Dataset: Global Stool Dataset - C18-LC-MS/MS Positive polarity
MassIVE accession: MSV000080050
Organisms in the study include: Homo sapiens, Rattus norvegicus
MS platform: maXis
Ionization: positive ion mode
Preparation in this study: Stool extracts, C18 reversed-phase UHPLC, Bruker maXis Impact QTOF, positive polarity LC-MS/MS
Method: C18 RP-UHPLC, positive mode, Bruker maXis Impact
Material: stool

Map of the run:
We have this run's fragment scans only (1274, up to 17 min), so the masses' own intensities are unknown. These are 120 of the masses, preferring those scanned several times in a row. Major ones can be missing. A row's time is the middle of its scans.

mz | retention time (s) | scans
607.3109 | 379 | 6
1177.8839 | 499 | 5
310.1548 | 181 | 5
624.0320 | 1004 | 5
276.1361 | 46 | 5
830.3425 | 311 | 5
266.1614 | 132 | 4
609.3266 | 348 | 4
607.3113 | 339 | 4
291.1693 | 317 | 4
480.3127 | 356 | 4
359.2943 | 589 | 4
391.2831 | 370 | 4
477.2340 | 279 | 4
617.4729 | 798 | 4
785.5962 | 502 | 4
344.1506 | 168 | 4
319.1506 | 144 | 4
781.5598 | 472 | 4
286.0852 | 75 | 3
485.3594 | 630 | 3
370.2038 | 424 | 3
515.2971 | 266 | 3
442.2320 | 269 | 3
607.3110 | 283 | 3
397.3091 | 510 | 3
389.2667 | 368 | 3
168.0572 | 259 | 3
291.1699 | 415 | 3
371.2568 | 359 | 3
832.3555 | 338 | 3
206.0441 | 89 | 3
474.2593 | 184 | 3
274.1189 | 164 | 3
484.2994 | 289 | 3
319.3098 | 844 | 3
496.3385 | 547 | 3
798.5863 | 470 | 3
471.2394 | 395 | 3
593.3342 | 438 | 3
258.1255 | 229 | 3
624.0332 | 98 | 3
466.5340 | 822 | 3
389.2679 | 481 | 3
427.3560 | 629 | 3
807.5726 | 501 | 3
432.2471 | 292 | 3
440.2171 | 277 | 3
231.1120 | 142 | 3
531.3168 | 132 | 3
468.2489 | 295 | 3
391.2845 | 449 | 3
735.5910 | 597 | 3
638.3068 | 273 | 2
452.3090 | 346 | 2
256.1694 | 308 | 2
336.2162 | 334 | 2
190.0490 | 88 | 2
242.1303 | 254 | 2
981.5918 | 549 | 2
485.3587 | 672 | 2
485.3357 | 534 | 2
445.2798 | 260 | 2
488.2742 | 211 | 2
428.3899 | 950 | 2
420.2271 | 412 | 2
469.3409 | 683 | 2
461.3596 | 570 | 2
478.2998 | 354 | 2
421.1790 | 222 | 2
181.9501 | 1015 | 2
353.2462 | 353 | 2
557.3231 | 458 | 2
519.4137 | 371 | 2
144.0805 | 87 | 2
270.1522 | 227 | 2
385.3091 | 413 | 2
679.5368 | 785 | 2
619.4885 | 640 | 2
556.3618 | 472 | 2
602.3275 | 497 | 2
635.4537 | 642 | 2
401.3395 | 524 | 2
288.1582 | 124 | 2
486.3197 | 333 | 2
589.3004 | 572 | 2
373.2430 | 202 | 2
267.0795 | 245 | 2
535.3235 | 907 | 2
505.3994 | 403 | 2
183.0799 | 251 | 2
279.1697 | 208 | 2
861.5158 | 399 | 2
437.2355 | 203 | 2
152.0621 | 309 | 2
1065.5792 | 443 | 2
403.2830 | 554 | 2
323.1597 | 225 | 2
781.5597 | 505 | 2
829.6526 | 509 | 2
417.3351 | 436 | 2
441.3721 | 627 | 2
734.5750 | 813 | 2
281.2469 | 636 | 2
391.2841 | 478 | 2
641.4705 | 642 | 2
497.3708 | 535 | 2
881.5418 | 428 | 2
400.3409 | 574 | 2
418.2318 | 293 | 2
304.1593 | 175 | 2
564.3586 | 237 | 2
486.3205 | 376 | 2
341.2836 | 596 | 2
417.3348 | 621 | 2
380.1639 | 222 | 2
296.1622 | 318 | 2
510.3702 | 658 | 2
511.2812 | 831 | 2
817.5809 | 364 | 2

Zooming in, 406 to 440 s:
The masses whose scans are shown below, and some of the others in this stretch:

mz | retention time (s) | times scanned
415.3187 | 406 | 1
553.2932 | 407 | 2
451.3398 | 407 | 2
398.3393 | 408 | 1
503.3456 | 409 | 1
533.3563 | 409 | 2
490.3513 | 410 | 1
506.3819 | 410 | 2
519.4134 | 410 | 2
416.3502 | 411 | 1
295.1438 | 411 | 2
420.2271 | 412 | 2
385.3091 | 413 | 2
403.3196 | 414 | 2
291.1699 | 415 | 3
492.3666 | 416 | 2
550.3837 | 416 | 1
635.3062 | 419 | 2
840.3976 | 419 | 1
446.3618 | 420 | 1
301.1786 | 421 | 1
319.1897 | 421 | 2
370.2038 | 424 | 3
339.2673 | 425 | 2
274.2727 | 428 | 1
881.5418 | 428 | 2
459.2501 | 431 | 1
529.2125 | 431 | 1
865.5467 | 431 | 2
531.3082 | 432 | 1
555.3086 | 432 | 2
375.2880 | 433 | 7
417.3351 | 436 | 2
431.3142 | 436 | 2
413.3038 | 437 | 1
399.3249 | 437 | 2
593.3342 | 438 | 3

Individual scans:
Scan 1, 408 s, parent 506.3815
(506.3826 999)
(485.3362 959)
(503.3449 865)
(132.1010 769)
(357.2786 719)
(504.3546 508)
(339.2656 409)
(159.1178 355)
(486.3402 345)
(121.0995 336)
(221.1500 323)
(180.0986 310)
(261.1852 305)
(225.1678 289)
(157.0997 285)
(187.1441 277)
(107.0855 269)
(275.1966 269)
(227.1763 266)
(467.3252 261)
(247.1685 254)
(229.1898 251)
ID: Tentative composition C30H52NO5+. Much of the strong signal is not assigned to this ion.

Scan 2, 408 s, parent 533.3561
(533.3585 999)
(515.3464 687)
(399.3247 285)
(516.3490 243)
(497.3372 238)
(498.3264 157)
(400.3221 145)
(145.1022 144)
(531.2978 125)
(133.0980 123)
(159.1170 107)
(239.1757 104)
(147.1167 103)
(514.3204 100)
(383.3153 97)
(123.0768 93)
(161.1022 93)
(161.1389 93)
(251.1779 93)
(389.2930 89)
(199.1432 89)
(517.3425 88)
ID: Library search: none. No confident formula. Neutral losses: H2O to 515.3464. By mass alone: 161.1389 C6H17N4O+, 159.1170 C12H15+, 147.1167 C11H15+.

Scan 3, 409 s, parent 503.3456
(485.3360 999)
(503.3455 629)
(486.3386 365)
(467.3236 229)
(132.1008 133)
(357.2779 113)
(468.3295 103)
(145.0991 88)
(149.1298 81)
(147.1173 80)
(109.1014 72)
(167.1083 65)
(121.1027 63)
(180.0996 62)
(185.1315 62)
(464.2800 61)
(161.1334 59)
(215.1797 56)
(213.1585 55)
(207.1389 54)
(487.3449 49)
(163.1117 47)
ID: Tentative composition C29H47N2O5+. (p = 0.54).
Peak assignments:
- m/z 109.1014 C8H13+
- m/z 132.1008 C6H14NO2+
- m/z 163.1117 C11H15O+
- m/z 185.1315 C14H17+
- m/z 213.1585 C11H21N2O2+
- m/z 215.1797 C16H23+
- m/z 357.2779 C24H37O2+
- m/z 467.3236 C29H43N2O3+ (loss of 2 H2O)
- m/z 485.3360 C29H45N2O4+ (loss of H2O)
- m/z 503.3455 C29H47N2O5+ (precursor)

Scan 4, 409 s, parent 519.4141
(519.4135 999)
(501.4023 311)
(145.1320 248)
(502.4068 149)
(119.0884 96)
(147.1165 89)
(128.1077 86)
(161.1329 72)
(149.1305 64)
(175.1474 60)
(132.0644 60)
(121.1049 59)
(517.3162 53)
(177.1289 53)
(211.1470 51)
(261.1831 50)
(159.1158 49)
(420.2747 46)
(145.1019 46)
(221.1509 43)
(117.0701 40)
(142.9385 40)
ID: Tentative composition C31H55N2O4+. This scan alone may not settle the call.

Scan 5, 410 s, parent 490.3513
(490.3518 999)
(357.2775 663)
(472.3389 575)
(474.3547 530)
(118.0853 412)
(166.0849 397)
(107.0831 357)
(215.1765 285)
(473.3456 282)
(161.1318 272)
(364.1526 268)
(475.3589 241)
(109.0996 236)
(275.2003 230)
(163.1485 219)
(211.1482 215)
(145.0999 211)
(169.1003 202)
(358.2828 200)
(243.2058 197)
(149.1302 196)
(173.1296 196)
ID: Likely CC(CCC(=O)O)C1CCC2C3C(O)CC4CC(N5CCCC5C(=O)O)CCC4(C)C3CCC12C (C29H47NO5, [M+H]+). (p = 0.78). Likely class: Steroids and steroid derivatives.
Peak assignments:
- m/z 118.0853 C5H12NO2+
- m/z 145.0999 C11H13+
- m/z 161.1318 C12H17+
- m/z 166.0849 C9H12NO2+
- m/z 169.1003 C13H13+
- m/z 211.1482 C16H19+
- m/z 275.2003 C18H27O2+
- m/z 357.2775 C24H37O2+
- m/z 472.3389 C29H46NO4+ (loss of H2O)
- m/z 473.3456 C29H47NO4+•
- m/z 490.3518 C29H48NO5+ (precursor)
Structure candidates for C29H47NO5 [M+H]+, most likely first:
- CC(CCC(=O)O)C1CCC2C3C(O)CC4CC(N5CCCC5C(=O)O)CCC4(C)C3CCC12C (0.78)
- CC(CCC(=O)O)C1CCC2C3CCC4CC(N5CCCC5C(=O)O)CCC4(C)C3CC(O)C12C (in silico) (0.03)
- none of these (0.19)

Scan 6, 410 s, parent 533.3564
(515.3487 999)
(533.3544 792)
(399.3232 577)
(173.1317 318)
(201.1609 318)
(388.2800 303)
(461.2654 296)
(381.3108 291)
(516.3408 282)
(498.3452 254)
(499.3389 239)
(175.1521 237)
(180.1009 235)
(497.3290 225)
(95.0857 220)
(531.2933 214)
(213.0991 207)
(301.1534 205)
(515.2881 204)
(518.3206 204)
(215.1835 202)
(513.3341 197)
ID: Tentative composition C30H49N2O6+. (p = 0.54).
Peak assignments:
- m/z 95.0857 C7H11+
- m/z 173.1317 C13H17+
- m/z 180.1009 C10H14NO2+
- m/z 213.0991 C10H15NO4+•
- m/z 301.1534 C17H21N2O3+
- m/z 381.3108 C22H41N2O3+
- m/z 399.3232 C27H43O2+
- m/z 461.2654 C25H37N2O6+ (loss of C5H12)
- m/z 498.3452 C30H46N2O4+•
- m/z 515.3487 C30H47N2O5+ (loss of H2O)
- m/z 533.3544 C30H49N2O6+ (precursor)

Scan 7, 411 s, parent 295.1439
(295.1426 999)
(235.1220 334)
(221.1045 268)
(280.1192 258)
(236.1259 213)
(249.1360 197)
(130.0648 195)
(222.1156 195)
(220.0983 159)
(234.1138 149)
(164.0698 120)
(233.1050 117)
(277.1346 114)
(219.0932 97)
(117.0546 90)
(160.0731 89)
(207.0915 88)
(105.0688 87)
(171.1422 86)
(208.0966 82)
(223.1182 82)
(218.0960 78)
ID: Composition C18H19N2O2+; not identified further.

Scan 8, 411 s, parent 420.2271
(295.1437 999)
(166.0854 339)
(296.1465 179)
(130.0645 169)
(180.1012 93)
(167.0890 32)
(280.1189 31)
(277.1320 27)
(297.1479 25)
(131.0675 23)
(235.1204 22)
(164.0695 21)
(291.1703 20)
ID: Tentative composition C25H30N3O3+. (p = 0.61).
Peak assignments:
- m/z 130.0645 C9H8N+
- m/z 166.0854 C9H12NO2+
- m/z 180.1012 C10H14NO2+
- m/z 295.1437 C18H19N2O2+

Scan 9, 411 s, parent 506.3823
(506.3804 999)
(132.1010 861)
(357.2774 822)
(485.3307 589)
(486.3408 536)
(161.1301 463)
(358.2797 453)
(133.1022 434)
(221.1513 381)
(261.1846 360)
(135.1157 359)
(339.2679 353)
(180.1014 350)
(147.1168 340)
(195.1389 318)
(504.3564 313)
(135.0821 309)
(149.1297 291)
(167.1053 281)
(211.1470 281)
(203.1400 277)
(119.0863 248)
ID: Composition C30H52NO5+; not identified further. (p = 0.92). Likely class: Steroids and steroid derivatives.
Peak assignments:
- m/z 132.1010 C6H14NO2+
- m/z 135.1157 C10H15+
- m/z 147.1168 C11H15+
- m/z 167.1053 C10H15O2+
- m/z 180.1014 C10H14NO2+
- m/z 211.1470 C16H19+
- m/z 221.1513 C14H21O2+
- m/z 261.1846 C17H25O2+
- m/z 357.2774 C24H37O2+
- m/z 506.3804 C30H52NO5+ (precursor)

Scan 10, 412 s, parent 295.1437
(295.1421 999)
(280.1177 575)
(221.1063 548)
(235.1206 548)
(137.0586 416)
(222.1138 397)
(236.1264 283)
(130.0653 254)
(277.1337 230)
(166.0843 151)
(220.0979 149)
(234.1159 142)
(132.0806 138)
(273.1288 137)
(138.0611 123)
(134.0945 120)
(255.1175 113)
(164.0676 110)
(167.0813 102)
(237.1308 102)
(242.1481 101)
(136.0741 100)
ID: Composition C18H19N2O2+; not identified further. (p = 0.92).
Peak assignments:
- m/z 130.0653 C9H8N+
- m/z 132.0806 C9H10N+
- m/z 137.0586 C8H9O2+
- m/z 167.0813 C8H11N2O2+
- m/z 220.0979 C15H12N2+•
- m/z 221.1063 C15H13N2+ (loss of C3H6O2)
- m/z 222.1138 C15H14N2+•
- m/z 235.1206 C16H15N2+ (loss of C2H4O2)
- m/z 277.1337 C18H17N2O+ (loss of H2O)
- m/z 280.1177 C17H16N2O2+•
- m/z 295.1421 C18H19N2O2+ (precursor)

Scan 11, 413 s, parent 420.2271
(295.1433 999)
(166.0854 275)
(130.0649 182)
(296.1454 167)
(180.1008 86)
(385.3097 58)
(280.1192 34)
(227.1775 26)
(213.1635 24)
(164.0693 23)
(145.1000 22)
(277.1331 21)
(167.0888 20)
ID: Tentative composition C25H30N3O3+. (p = 0.61).
Peak assignments:
- m/z 130.0649 C9H8N+
- m/z 166.0854 C9H12NO2+
- m/z 180.1008 C10H14NO2+
- m/z 295.1433 C18H19N2O2+

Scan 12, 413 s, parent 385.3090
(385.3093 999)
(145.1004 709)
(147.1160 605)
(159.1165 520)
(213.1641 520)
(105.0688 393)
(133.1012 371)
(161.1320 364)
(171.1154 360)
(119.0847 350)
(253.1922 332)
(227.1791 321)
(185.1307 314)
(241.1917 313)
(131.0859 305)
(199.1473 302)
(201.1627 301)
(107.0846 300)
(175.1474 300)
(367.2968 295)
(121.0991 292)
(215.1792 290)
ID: Composition C26H41O2+; not identified further. (p = 1.00). Likely class: Steroids and steroid derivatives.
Peak assignments:
- m/z 105.0688 C8H9+
- m/z 107.0846 C8H11+
- m/z 119.0847 C9H11+
- m/z 131.0859 C10H11+
- m/z 133.1012 C10H13+
- m/z 145.1004 C11H13+
- m/z 147.1160 C11H15+
- m/z 159.1165 C12H15+
- m/z 161.1320 C12H17+
- m/z 171.1154 C13H15+
- m/z 175.1474 C13H19+
- m/z 185.1307 C14H17+
- m/z 199.1473 C15H19+
- m/z 201.1627 C15H21+
- m/z 213.1641 C16H21+
- m/z 215.1792 C16H23+
- m/z 227.1791 C17H23+
- m/z 367.2968 C26H39O+ (loss of H2O)
- m/z 385.3093 C26H41O2+ (precursor)

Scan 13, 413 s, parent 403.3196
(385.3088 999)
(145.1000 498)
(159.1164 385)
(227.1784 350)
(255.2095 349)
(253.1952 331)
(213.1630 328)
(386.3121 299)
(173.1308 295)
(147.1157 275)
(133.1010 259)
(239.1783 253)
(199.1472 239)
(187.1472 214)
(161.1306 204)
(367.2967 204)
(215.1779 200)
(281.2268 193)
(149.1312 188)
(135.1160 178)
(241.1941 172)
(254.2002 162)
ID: Level 2: C26H46O5 | [M+H-2H2O]+ | CC(CCC(O)CCO)C1CCC2C3C(O)CC4CC(O)CCC4(C)C3CC(O)C12C. Compound class: Steroids and steroid derivatives.
Peak assignments:
- m/z 133.1010 C10H13+
- m/z 135.1160 C10H15+
- m/z 145.1000 C11H13+
- m/z 147.1157 C11H15+
- m/z 149.1312 C11H17+
- m/z 159.1164 C12H15+
- m/z 173.1308 C13H17+
- m/z 187.1472 C14H19+
- m/z 199.1472 C15H19+
- m/z 213.1630 C16H21+
- m/z 215.1779 C16H23+
- m/z 227.1784 C17H23+
- m/z 241.1941 C18H25+
- m/z 255.2095 C19H27+
- m/z 367.2967 C26H39O+ (loss of 2 H2O)
- m/z 385.3088 C26H41O2+ (loss of H2O)

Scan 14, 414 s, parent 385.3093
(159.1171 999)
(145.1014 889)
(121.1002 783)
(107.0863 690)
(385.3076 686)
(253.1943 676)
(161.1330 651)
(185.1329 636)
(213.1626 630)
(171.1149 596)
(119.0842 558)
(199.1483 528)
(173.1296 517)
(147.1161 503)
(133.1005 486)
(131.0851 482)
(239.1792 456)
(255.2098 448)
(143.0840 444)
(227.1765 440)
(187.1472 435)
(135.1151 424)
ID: Composition C26H41O2+; not identified further. (p = 1.00).
Peak assignments:
- m/z 119.0842 C9H11+
- m/z 121.1002 C9H13+
- m/z 131.0851 C10H11+
- m/z 133.1005 C10H13+
- m/z 143.0840 C11H11+
- m/z 145.1014 C11H13+
- m/z 147.1161 C11H15+
- m/z 159.1171 C12H15+
- m/z 185.1329 C14H17+
- m/z 187.1472 C14H19+
- m/z 199.1483 C15H19+
- m/z 213.1626 C16H21+
- m/z 239.1792 C18H23+
- m/z 253.1943 C19H25+
- m/z 255.2098 C19H27+
- m/z 385.3076 C26H41O2+ (precursor)

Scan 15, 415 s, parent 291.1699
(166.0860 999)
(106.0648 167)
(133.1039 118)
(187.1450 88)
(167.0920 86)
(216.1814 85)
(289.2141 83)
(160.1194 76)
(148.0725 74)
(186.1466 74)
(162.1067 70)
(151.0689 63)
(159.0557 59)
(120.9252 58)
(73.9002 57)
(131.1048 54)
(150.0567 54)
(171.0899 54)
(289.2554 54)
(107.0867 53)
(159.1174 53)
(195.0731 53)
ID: Likely formula C16H22N2O3 ([M+H]+, ion C16H23N2O3+). (p = 0.78).
Peak assignments:
- m/z 106.0648 C7H8N+
- m/z 159.0557 C9H7N2O+
- m/z 166.0860 C9H12NO2+
- m/z 171.0899 C11H11N2+

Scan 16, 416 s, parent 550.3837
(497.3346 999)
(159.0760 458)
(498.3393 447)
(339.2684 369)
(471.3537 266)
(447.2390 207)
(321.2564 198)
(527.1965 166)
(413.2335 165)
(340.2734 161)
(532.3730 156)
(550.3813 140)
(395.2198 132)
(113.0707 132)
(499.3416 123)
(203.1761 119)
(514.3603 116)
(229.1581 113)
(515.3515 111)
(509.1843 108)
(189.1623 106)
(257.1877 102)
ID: Citrulline-DCA, CC(CCC(=O)NC(CCCNC(N)=O)C(=O)O)C1CCC2C3CCC4CC(O)CCC4(C)C3CC(O)C12C or a close isomer (C30H51N3O6, [M+H]+). (p = 0.91). Likely class: Steroids and steroid derivatives.
Peak assignments:
- m/z 113.0707 C5H9N2O+
- m/z 159.0760 C6H11N2O3+
- m/z 189.1623 C14H21+
- m/z 229.1581 C16H21O+
- m/z 339.2684 C24H35O+
- m/z 497.3346 C30H45N2O4+ (loss of 2 H2O + NH3)
- m/z 514.3603 C30H48N3O4+ (loss of 2 H2O)
- m/z 532.3730 C30H50N3O5+ (loss of H2O)
- m/z 550.3813 C30H52N3O6+ (precursor)
Structure candidates for C30H51N3O6 [M+H]+, most likely first:
- Citrulline-DCA, CC(CCC(=O)NC(CCCNC(N)=O)C(=O)O)C1CCC2C3CCC4CC(O)CCC4(C)C3CC(O)C12C (0.21)
- Citrulline-UDCA, CC(CCC(=O)NC(CCCNC(N)=O)C(=O)O)C1CCC2C3C(O)CC4CC(O)CCC4(C)C3CCC12C (0.04)
- none of these (0.75)

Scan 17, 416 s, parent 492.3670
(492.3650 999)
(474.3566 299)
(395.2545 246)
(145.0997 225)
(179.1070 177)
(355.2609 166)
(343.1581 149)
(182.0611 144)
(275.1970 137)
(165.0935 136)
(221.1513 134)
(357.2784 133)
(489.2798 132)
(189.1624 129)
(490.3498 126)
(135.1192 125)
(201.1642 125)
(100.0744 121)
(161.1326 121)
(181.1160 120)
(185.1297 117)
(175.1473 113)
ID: Tentative composition C29H50NO5+.

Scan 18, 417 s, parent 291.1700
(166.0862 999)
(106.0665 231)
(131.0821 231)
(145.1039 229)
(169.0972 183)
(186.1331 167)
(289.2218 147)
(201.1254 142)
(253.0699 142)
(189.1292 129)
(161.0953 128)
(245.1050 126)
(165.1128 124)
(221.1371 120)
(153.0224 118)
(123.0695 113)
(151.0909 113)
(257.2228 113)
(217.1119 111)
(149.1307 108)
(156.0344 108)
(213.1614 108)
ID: Tentative composition C16H23N2O3+.

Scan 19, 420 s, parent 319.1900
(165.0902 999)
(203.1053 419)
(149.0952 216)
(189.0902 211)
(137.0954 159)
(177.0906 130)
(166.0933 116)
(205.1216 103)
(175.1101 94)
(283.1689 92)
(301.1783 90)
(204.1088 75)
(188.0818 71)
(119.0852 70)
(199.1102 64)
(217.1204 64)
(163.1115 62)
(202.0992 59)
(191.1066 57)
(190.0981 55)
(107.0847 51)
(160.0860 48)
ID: Likely formula C19H26O4 ([M+H]+, ion C19H27O4+). (p = 0.94).
Peak assignments:
- m/z 107.0847 C8H11+
- m/z 119.0852 C9H11+
- m/z 137.0954 C9H13O+
- m/z 149.0952 C10H13O+
- m/z 163.1115 C11H15O+
- m/z 165.0902 C10H13O2+
- m/z 175.1101 C12H15O+
- m/z 177.0906 C11H13O2+
- m/z 189.0902 C12H13O2+
- m/z 191.1066 C12H15O2+
- m/z 199.1102 C14H15O+
- m/z 203.1053 C13H15O2+
- m/z 205.1216 C13H17O2+
- m/z 217.1204 C14H17O2+
- m/z 283.1689 C19H23O2+ (loss of 2 H2O)
- m/z 301.1783 C19H25O3+ (loss of H2O)

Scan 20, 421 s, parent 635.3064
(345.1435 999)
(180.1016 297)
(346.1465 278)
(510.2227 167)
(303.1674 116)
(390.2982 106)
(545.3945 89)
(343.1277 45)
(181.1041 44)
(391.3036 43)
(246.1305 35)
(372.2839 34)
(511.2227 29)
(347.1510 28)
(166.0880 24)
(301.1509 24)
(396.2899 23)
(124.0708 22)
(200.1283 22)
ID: Likely formula C34H42N4O8 ([M+H]+, ion C34H43N4O8+). (p = 0.83). Likely class: Tetrapyrroles and derivatives.
Peak assignments:
- m/z 180.1016 C10H14NO2+
- m/z 303.1674 C17H23N2O3+
- m/z 343.1277 C18H19N2O5+
- m/z 345.1435 C18H21N2O5+

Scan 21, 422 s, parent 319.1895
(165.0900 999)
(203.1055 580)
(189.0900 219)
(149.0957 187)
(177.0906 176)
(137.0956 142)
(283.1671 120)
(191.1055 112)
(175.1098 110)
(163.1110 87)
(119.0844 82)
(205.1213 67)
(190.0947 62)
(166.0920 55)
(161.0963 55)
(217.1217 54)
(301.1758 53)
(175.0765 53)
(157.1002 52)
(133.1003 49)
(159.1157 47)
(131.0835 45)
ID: Likely formula C19H26O4 ([M+H]+, ion C19H27O4+). (p = 0.80).
Peak assignments:
- m/z 119.0844 C9H11+
- m/z 133.1003 C10H13+
- m/z 137.0956 C9H13O+
- m/z 149.0957 C10H13O+
- m/z 157.1002 C12H13+
- m/z 159.1157 C12H15+
- m/z 161.0963 C11H13O+
- m/z 163.1110 C11H15O+
- m/z 165.0900 C10H13O2+
- m/z 177.0906 C11H13O2+
- m/z 189.0900 C12H13O2+
- m/z 191.1055 C12H15O2+
- m/z 203.1055 C13H15O2+
- m/z 205.1213 C13H17O2+
- m/z 217.1217 C14H17O2+
- m/z 283.1671 C19H23O2+ (loss of 2 H2O)
Structure candidates for C19H26O4 [M+H]+, most likely first:
- Cc1c(C)c2c(c(C)c1O)C=CC(C)(CCCC(C)C(=O)O)O2 (in silico) (0.12)
- none of these (0.88)

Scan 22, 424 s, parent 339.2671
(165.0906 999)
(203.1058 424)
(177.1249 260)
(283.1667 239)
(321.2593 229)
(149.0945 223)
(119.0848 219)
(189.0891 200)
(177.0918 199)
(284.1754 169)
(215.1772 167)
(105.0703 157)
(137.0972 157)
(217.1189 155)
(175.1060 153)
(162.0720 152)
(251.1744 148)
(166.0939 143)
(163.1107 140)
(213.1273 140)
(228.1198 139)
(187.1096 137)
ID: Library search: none. No confident formula. By mass alone: 119.0848 C9H11+, 105.0703 C8H9+.

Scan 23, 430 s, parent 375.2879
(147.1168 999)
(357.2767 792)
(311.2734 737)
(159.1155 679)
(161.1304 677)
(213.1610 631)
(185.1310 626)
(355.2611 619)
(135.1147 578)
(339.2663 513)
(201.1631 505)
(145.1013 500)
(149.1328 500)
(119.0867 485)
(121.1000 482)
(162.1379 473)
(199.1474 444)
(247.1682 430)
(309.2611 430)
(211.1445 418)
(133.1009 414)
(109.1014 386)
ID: Level 3: related to the [M+H-H2O]+ ion of 12-Ketolithocholic acid, CC(CCC(=O)O)C1CCC2C3CCC4CC(O)CCC4(C)C3CC(=O)C12C, with +H2 (+2.0157 Da). Ion formula C24H39O3+. Suggests two more hydrogens (a reduced form). Treat the relationship as a lead only.
Peak assignments:
- m/z 109.1014 C8H13+
- m/z 121.1000 C9H13+
- m/z 133.1009 C10H13+
- m/z 145.1013 C11H13+
- m/z 147.1168 C11H15+
- m/z 149.1328 C11H17+
- m/z 159.1155 C12H15+
- m/z 185.1310 C14H17+
- m/z 199.1474 C15H19+
- m/z 201.1631 C15H21+
- m/z 247.1682 C16H23O2+
- m/z 311.2734 C23H35+ (loss of CH2O2 + H2O)
- m/z 339.2663 C24H35O+ (loss of 2 H2O)
- m/z 357.2767 C24H37O2+ (loss of H2O)

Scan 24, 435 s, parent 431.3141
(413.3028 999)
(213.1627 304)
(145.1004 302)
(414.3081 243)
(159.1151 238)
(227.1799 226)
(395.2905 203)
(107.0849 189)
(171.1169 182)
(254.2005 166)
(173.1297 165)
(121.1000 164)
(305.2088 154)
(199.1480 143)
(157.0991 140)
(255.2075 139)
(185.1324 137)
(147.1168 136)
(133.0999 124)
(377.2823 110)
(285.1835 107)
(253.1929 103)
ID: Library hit: CC(CCCC(CO)C(=O)O)C1CCC2C3C(O)CC4CC(O)CCC4(C)C3CC(O)C12C; C27H46O6; [M+H-2H2O]+. The spectrum does not separate it from Varanic acid (CC(CCC(O)C(C)C(=O)O)C1CCC2C3C(O)CC4CC(O)CCC4(C)C3CC(O)C12C).
Peak assignments:
- m/z 107.0849 C8H11+
- m/z 121.1000 C9H13+
- m/z 133.0999 C10H13+
- m/z 145.1004 C11H13+
- m/z 147.1168 C11H15+
- m/z 171.1169 C13H15+
- m/z 185.1324 C14H17+
- m/z 199.1480 C15H19+
- m/z 213.1627 C16H21+
- m/z 227.1799 C17H23+
- m/z 253.1929 C19H25+
- m/z 254.2005 C19H26+•
- m/z 285.1835 C19H25O2+
- m/z 305.2088 C19H29O3+
- m/z 395.2905 C27H39O2+ (loss of 2 H2O)
- m/z 413.3028 C27H41O3+ (loss of H2O)

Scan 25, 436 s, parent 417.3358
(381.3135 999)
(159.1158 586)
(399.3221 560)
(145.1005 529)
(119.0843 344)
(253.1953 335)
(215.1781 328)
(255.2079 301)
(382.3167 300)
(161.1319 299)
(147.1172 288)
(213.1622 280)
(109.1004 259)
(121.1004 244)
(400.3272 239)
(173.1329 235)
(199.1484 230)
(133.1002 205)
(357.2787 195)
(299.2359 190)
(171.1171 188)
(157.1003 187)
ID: Likely formula C27H48O5 ([M+H-2H2O]+, ion C27H45O3+). (p = 0.86). Likely class: Steroids and steroid derivatives.
Peak assignments:
- m/z 109.1004 C8H13+
- m/z 119.0843 C9H11+
- m/z 121.1004 C9H13+
- m/z 133.1002 C10H13+
- m/z 145.1005 C11H13+
- m/z 147.1172 C11H15+
- m/z 157.1003 C12H13+
- m/z 159.1158 C12H15+
- m/z 161.1319 C12H17+
- m/z 171.1171 C13H15+
- m/z 173.1329 C13H17+
- m/z 199.1484 C15H19+
- m/z 213.1622 C16H21+
- m/z 215.1781 C16H23+
- m/z 299.2359 C21H31O+
- m/z 357.2787 C24H37O2+ (loss of C3H8O)
- m/z 381.3135 C27H41O+ (loss of 2 H2O)
- m/z 399.3221 C27H43O2+ (loss of H2O)
Structure candidates for C27H48O5 [M+H-2H2O]+, most likely first:
- CC(CO)CC(O)CC(C)C1CCC2C3C(O)CC4CC(O)CCC4(C)C3CC(O)C12C (0.06)
- Latimerol, CC(CCCC(CO)CO)C1CCC2C3C(O)CC4CC(O)CCC4(C)C3CC(O)C12C (0.05)
- 5beta-Bufol, CC(CCCC(C)(O)CO)C1CCC2C3C(O)CC4CC(O)CCC4(C)C3CC(O)C12C (0.04)
- none of these (0.85)

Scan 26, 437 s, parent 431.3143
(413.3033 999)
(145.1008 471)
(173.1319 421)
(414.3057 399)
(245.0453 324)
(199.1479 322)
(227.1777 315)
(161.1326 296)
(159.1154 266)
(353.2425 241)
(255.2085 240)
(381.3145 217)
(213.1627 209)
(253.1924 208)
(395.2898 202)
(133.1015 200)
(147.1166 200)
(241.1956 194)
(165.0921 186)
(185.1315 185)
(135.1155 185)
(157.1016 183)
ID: Composition C27H43O4+; not identified further. (p = 0.99).
Peak assignments:
- m/z 133.1015 C10H13+
- m/z 135.1155 C10H15+
- m/z 145.1008 C11H13+
- m/z 147.1166 C11H15+
- m/z 159.1154 C12H15+
- m/z 161.1326 C12H17+
- m/z 173.1319 C13H17+
- m/z 185.1315 C14H17+
- m/z 199.1479 C15H19+
- m/z 213.1627 C16H21+
- m/z 227.1777 C17H23+
- m/z 241.1956 C18H25+
- m/z 253.1924 C19H25+
- m/z 255.2085 C19H27+
- m/z 413.3033 C27H41O3+ (loss of H2O)

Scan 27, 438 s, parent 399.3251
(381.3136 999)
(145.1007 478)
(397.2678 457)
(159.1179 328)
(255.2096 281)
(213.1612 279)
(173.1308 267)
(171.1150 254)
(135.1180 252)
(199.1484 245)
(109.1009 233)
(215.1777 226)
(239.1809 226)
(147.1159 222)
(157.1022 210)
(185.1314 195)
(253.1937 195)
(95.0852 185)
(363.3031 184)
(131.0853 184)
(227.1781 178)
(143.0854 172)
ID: Composition C27H43O2+; not identified further. (p = 1.00). Likely class: Steroids and steroid derivatives.
Peak assignments:
- m/z 95.0852 C7H11+
- m/z 109.1009 C8H13+
- m/z 131.0853 C10H11+
- m/z 143.0854 C11H11+
- m/z 145.1007 C11H13+
- m/z 147.1159 C11H15+
- m/z 173.1308 C13H17+
- m/z 185.1314 C14H17+
- m/z 199.1484 C15H19+
- m/z 215.1777 C16H23+
- m/z 227.1781 C17H23+
- m/z 253.1937 C19H25+
- m/z 255.2096 C19H27+
- m/z 363.3031 C27H39+ (loss of 2 H2O)
- m/z 381.3136 C27H41O+ (loss of H2O)

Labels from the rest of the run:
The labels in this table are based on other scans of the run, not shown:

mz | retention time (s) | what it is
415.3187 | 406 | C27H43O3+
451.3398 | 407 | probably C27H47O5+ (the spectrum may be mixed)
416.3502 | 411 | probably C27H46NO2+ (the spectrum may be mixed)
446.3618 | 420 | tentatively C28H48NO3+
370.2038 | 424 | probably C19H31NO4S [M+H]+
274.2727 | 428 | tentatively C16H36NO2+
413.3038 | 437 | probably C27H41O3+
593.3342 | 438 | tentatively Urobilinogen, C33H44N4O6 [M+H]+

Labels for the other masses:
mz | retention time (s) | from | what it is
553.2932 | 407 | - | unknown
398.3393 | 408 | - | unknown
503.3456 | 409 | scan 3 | tentatively C29H47N2O5+
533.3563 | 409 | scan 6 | tentatively C30H49N2O6+
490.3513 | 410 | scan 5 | likely CC(CCC(=O)O)C1CCC2C3C(O)CC4CC(N5CCCC5C(=O)O)CCC4(C)C3CCC12C, C29H47NO5 [M+H]+
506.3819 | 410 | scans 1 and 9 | tentatively C30H52NO5+ (the spectrum may be mixed)
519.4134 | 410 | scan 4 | tentatively C31H55N2O4+
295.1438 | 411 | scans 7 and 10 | probably C18H19N2O2+
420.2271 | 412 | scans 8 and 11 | tentatively C25H30N3O3+
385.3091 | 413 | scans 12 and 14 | C26H41O2+
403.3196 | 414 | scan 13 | putatively CC(CCC(O)CCO)C1CCC2C3C(O)CC4CC(O)CCC4(C)C3CC(O)C12C, C26H46O5 [M+H-2H2O]+
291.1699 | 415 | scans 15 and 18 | probably C16H22N2O3 [M+H]+
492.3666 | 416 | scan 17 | tentatively C29H50NO5+
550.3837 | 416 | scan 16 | Citrulline-DCA or an isomer, C30H51N3O6 [M+H]+
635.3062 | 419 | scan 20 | probably C34H42N4O8 [M+H]+
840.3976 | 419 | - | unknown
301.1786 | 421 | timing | probably [M+H-H2O]+ of the molecule that gives 319.1897 (C19H26O4)
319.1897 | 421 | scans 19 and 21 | probably C19H26O4 [M+H]+
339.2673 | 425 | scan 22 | unknown
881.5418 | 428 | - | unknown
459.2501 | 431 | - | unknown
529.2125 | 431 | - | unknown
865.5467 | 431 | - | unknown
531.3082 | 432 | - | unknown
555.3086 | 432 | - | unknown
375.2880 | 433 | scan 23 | C24H39O3+
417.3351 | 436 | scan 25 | probably C27H48O5 [M+H-2H2O]+
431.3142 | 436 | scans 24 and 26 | putatively CC(CCCC(CO)C(=O)O)C1CCC2C3C(O)CC4CC(O)CCC4(C)C3CC(O)C12C or an isomer, C27H46O6 [M+H-2H2O]+
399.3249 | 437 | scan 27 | C27H43O2+

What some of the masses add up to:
- At 421 s, 2 masses probably come from one molecule, C19H26O4: 319.1897 [M+H]+ and 301.1786 [M+H-H2O]+.